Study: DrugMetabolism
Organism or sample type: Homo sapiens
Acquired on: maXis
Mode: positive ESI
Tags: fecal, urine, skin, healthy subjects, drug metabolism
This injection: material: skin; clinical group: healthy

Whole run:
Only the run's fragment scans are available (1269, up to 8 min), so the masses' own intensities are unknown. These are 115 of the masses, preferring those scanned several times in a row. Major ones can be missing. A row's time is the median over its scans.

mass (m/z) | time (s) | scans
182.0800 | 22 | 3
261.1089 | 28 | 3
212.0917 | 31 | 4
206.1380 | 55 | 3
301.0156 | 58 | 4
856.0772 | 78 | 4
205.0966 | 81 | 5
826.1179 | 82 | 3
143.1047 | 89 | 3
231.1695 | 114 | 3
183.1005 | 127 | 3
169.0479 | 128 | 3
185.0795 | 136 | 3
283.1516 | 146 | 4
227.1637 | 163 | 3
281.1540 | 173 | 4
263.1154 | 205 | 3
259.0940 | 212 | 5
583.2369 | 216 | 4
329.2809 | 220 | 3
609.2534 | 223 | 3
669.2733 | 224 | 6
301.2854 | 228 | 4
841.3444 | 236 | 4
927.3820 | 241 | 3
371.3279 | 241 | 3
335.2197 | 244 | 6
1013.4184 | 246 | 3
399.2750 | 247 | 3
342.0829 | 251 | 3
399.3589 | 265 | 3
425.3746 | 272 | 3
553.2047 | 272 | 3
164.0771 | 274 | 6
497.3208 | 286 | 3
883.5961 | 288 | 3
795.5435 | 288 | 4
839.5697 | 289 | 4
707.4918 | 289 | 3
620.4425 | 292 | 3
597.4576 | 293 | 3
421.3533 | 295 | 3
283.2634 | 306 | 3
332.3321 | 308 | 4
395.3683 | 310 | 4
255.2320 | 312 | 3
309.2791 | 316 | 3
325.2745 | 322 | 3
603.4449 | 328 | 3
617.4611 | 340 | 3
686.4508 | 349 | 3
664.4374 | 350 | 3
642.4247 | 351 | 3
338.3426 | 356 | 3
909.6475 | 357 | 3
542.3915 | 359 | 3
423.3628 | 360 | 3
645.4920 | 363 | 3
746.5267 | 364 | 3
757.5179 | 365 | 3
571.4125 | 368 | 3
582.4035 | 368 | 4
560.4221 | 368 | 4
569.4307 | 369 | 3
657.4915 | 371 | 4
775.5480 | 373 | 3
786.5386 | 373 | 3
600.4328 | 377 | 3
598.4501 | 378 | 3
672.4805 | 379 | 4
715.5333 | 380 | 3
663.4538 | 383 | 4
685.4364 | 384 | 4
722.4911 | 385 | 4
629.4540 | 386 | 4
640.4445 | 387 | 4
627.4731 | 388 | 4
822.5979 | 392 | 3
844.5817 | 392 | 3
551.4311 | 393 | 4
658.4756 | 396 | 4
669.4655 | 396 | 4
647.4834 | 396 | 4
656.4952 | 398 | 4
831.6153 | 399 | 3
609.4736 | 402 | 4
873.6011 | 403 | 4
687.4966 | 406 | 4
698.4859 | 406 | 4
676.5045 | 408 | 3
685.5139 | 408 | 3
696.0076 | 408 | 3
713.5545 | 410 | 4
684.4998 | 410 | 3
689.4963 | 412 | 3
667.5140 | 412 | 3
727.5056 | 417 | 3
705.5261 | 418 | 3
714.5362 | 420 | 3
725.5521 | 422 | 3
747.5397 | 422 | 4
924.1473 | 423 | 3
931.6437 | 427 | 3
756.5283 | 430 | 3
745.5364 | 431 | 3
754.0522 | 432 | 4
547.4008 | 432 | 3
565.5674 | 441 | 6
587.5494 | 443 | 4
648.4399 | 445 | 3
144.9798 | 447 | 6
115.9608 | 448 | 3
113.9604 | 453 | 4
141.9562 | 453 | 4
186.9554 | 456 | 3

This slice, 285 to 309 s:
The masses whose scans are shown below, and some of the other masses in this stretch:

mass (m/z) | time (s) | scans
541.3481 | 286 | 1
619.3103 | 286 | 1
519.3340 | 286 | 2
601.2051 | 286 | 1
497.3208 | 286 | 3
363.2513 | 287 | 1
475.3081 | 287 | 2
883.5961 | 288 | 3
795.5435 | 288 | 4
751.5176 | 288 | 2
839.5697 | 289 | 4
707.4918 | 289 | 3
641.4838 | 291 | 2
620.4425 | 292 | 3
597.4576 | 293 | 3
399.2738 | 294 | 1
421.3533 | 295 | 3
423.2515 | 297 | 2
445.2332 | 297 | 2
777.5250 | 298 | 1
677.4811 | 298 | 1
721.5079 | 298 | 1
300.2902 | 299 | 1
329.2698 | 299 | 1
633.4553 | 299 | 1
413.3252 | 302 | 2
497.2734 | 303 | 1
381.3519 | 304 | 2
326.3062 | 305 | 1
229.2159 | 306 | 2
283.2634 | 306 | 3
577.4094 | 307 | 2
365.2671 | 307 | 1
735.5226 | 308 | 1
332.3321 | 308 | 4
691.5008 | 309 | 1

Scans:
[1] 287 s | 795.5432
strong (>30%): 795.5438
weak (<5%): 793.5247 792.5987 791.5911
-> Ion formula probably C39H80NaO14+. Another ion of the same compound would help confirm this.

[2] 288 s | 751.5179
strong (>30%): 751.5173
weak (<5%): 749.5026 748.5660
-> The ion is C37H76NaO13+. Another ion of the same compound would help confirm this.

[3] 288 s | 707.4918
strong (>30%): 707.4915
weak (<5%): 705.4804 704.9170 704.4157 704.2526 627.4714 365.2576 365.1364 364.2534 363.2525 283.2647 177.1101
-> Ion formula probably C35H72NaO12+. Another ion of the same compound would help confirm this.

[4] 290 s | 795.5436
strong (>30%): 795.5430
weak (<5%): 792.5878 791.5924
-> Ion formula probably C39H80NaO14+. Another ion of the same compound would help confirm this.

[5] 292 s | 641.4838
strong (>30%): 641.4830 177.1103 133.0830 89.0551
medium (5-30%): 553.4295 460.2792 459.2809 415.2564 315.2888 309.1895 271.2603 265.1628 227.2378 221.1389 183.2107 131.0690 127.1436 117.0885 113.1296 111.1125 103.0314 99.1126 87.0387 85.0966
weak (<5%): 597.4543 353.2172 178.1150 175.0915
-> The ion is C33H69O11+.

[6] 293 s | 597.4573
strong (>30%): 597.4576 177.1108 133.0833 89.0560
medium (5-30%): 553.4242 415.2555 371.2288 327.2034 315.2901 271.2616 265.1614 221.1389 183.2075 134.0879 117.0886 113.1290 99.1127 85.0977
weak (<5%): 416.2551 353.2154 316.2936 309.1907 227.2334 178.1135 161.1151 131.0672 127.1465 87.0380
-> Ion C31H65O10+, likely [M+H]+ of C31H64O10; structure open.

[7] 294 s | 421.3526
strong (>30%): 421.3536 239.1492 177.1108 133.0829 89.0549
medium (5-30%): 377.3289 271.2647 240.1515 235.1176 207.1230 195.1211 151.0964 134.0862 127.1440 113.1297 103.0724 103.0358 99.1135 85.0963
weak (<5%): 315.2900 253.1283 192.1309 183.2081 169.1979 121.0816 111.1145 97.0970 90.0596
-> The ion is C23H49O6+. A better scan would help confirm this. Much of the strong signal is not assigned to this ion.

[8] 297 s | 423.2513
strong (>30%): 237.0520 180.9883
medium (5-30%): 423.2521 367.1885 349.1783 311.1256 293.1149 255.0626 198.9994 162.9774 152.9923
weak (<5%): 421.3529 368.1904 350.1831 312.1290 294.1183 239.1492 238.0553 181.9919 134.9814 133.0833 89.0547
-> [M+H]+ of C20H39O7P, probably dibutyl 2-dibutoxyphosphorylbutanedioate, CCCCOC(=O)CC(C(=O)OCCCC)P(=O)(OCCCC)OCCCC. Confidence 0.76.
Assigned peaks:
  162.9774 = C4H4O5P+
  180.9883 = C4H6O6P+
  198.9994 = C4H8O7P+
  237.0520 = C8H14O6P+
  255.0626 = C8H16O7P+
  293.1149 = C12H22O6P+
  311.1256 = C12H24O7P+
  349.1783 = C16H30O6P+ (C4H10O lost)
  367.1885 = C16H32O7P+ (C4H8 lost)
  423.2521 = precursor
Ranked candidates for C20H39O7P [M+H]+:
  dibutyl 2-dibutoxyphosphorylbutanedioate, CCCCOC(=O)CC(C(=O)OCCCC)P(=O)(OCCCC)OCCCC: 0.76
  not listed: 0.24

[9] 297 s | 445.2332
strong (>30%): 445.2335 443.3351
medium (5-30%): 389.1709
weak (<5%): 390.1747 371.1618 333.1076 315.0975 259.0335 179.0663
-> Elutes with scan 8, and together they fit one molecule, C20H39O7P, as [M+H]+ there and [M+Na]+ here. So this ion is probably C20H39NaO7P+.

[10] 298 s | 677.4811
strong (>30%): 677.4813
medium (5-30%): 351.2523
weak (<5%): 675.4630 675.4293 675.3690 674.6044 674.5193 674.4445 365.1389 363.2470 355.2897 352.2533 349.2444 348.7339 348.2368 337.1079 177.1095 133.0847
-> Ion C34H70NaO11+, likely [M+Na]+ of C34H70O11; structure open. Confidence 0.88. Class: Organooxygen compounds. Another ion of the same compound would help confirm this.
Assigned peaks:
  177.1095 = C8H17O4+
  677.4813 = precursor

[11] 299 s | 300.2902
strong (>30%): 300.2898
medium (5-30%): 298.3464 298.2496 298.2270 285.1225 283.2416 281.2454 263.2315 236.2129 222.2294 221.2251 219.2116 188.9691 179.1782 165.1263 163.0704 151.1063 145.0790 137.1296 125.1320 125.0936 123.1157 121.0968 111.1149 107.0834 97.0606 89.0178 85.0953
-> Ion formula probably C18H38NO2+.

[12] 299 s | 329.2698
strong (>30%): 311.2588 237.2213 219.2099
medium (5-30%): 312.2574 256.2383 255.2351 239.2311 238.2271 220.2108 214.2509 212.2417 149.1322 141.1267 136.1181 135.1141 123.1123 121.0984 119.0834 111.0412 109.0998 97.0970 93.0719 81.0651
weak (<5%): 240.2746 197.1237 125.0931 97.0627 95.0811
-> Probably MG 16:1, C19H36O4, as [M+H]+. Confidence 0.75.
Assigned peaks:
  97.0627 = C6H9O+
  109.0998 = C8H13+
  119.0834 = C9H11+
  141.1267 = C9H17O+
  149.1322 = C11H17+
  219.2099 = C16H27+
  237.2213 = C16H29O+ (C3H8O3 lost)
  311.2588 = C19H35O3+ (H2O lost)

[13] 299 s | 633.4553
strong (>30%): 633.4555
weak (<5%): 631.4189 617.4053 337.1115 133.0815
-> Ion formula probably C32H66NaO10+. Another ion of the same compound would help confirm this.

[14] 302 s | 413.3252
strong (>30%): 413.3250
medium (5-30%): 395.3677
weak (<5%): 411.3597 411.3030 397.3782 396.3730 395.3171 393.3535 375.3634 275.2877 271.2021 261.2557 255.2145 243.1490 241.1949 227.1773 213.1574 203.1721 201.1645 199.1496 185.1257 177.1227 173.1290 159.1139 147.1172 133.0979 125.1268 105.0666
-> Ion formula probably C22H46NaO5+. Another ion of the same compound would help confirm this.

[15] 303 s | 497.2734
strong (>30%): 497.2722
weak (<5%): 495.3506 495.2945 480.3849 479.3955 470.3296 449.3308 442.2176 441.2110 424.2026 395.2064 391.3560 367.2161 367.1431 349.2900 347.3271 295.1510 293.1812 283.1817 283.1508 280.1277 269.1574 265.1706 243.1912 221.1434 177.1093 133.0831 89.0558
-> The ion is C24H42NaO9+. Another ion of the same compound would help confirm this.

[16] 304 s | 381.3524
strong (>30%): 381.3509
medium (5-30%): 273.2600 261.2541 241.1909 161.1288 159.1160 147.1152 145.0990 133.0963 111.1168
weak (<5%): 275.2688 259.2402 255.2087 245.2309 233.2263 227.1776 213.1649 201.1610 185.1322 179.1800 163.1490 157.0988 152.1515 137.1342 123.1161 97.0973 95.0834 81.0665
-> The ion is C28H45+. Confidence 0.93. Class: Steroids and steroid derivatives.
Assigned peaks:
  95.0834 = C7H11+
  111.1168 = C8H15+
  123.1161 = C9H15+
  145.0990 = C11H13+
  147.1152 = C11H15+
  157.0988 = C12H13+
  159.1160 = C12H15+
  163.1490 = C12H19+
  179.1800 = C13H23+
  185.1322 = C14H17+
  201.1610 = C15H21+
  213.1649 = C16H21+
  227.1776 = C17H23+
  233.2263 = C17H29+
  255.2087 = C19H27+
  259.2402 = C19H31+
  261.2541 = C19H33+
  381.3509 = precursor

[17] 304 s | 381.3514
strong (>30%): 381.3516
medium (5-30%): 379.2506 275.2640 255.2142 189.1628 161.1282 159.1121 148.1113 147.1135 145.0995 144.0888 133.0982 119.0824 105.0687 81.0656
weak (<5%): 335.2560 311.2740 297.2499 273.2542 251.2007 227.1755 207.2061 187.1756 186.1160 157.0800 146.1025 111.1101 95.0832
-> Ion formula probably C28H45+. A better scan would help confirm this.

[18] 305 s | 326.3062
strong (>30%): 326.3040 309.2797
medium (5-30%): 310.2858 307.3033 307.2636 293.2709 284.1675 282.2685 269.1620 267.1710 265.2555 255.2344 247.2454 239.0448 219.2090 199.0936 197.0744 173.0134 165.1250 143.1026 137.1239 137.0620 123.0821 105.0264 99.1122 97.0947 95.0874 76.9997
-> Ion formula probably C20H40NO2+.

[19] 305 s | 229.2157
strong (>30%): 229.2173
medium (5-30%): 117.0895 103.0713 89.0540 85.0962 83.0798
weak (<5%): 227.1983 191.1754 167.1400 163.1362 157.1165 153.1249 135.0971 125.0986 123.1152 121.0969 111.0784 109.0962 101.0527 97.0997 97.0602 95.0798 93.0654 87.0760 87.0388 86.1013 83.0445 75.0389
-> Ion formula probably C14H29O2+.

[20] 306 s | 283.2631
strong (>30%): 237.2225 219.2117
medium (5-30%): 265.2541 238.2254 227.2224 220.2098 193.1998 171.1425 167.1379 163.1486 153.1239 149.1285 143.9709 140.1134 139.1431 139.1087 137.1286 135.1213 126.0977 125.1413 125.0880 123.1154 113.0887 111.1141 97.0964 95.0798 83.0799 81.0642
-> Losses from the precursor: C2H6O to 237.2225. Ranked ion formulas (unconfirmed): C18H35O2+, score 0.34.

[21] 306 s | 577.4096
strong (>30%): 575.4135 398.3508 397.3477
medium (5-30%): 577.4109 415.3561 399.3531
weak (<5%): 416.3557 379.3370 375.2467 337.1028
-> Ion formula probably C34H57O7+. A better scan would help confirm this. Confidence 0.78.
Assigned peaks:
  397.3477 = C28H45O+
  415.3561 = C28H47O2+
  577.4109 = precursor
Ranked candidates for C34H56O7 [M+H]+:
  CC1CCC2(CC3CC4C5CCC6CC(OC7OC(CO)C(O)C(O)C7O)CCC6(C)C5CCC4(C)C3C2C)OC1: 0.16
  CC(C)C(C)CCC(C)C1CCC2C3CC=C4CC(OC5OC(CO)C(O)C(O)C5O)CCC4(C)C3C(=O)CC12C: 0.10
  not listed: 0.74

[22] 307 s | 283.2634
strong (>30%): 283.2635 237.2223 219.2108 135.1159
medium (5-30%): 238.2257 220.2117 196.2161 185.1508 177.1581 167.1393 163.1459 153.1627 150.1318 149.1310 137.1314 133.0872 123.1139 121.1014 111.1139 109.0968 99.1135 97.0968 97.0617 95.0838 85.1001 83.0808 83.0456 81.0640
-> Ion C18H35O2+, likely [M+H]+ of C18H34O2; structure open. Confidence 0.83.
Assigned peaks:
  85.1001 = C6H13+
  95.0838 = C7H11+
  121.1014 = C9H13+
  135.1159 = C10H15+
  137.1314 = C10H17+
  149.1310 = C11H17+
  153.1627 = C11H21+
  185.1508 = C11H21O2+ (C7H14 lost)
  219.2108 = C16H27+
  237.2223 = C16H29O+ (C2H6O lost)
  283.2635 = precursor

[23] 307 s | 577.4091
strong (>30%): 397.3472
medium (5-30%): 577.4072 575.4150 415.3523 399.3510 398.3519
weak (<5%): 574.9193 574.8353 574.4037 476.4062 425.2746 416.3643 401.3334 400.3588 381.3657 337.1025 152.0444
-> Ion formula probably C34H57O7+. A better scan would help confirm this. Confidence 0.78.
Assigned peaks:
  397.3472 = C28H45O+
  415.3523 = C28H47O2+
  577.4072 = precursor
Ranked candidates for C34H56O7 [M+H]+:
  CC1CCC2(CC3CC4C5CCC6CC(OC7OC(CO)C(O)C(O)C7O)CCC6(C)C5CCC4(C)C3C2C)OC1: 0.16
  CC(C)C(C)CCC(C)C1CCC2C3CC=C4CC(OC5OC(CO)C(O)C(O)C5O)CCC4(C)C3C(=O)CC12C: 0.10
  not listed: 0.74

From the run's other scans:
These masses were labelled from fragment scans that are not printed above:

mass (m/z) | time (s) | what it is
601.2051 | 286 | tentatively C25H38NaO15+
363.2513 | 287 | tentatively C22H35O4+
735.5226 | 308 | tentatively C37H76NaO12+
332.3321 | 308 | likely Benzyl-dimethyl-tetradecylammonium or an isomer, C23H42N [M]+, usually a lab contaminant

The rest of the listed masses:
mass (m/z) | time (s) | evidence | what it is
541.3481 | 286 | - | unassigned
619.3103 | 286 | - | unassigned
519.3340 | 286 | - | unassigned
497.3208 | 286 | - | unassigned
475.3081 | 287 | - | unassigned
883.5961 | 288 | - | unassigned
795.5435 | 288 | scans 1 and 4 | tentatively C39H80NaO14+
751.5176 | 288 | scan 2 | probably C37H76NaO13+
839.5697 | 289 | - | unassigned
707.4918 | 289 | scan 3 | tentatively C35H72NaO12+
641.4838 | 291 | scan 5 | probably C33H69O11+
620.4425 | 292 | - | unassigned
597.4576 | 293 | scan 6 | probably C31H64O10 [M+H]+
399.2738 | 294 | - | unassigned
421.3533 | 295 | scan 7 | probably C23H49O6+ (the spectrum may be mixed)
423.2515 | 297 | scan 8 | likely dibutyl 2-dibutoxyphosphorylbutanedioate, C20H39O7P [M+H]+, usually a lab contaminant
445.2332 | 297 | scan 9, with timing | probably [M+Na]+ of the molecule that gives 423.2515 (likely dibutyl 2-dibutoxyphosphorylbutanedioate), usually a lab contaminant
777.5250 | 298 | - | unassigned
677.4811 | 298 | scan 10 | probably C34H70O11 [M+Na]+
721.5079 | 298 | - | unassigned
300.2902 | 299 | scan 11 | tentatively C18H38NO2+
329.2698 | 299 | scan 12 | likely MG 16:1, C19H36O4 [M+H]+
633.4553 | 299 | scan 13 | tentatively C32H66NaO10+
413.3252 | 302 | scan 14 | tentatively C22H46NaO5+
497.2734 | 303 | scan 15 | probably C24H42NaO9+
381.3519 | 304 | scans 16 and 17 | C28H45+
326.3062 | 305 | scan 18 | tentatively C20H40NO2+
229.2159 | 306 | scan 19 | tentatively C14H29O2+
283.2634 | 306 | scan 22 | probably C18H34O2 [M+H]+
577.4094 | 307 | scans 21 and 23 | tentatively C34H57O7+
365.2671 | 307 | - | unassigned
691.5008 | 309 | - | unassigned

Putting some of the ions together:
- At 297 s, 2 masses probably come from one molecule, likely dibutyl 2-dibutoxyphosphorylbutanedioate (C20H39O7P), usually a lab contaminant: 423.2515 [M+H]+ and 445.2332 [M+Na]+.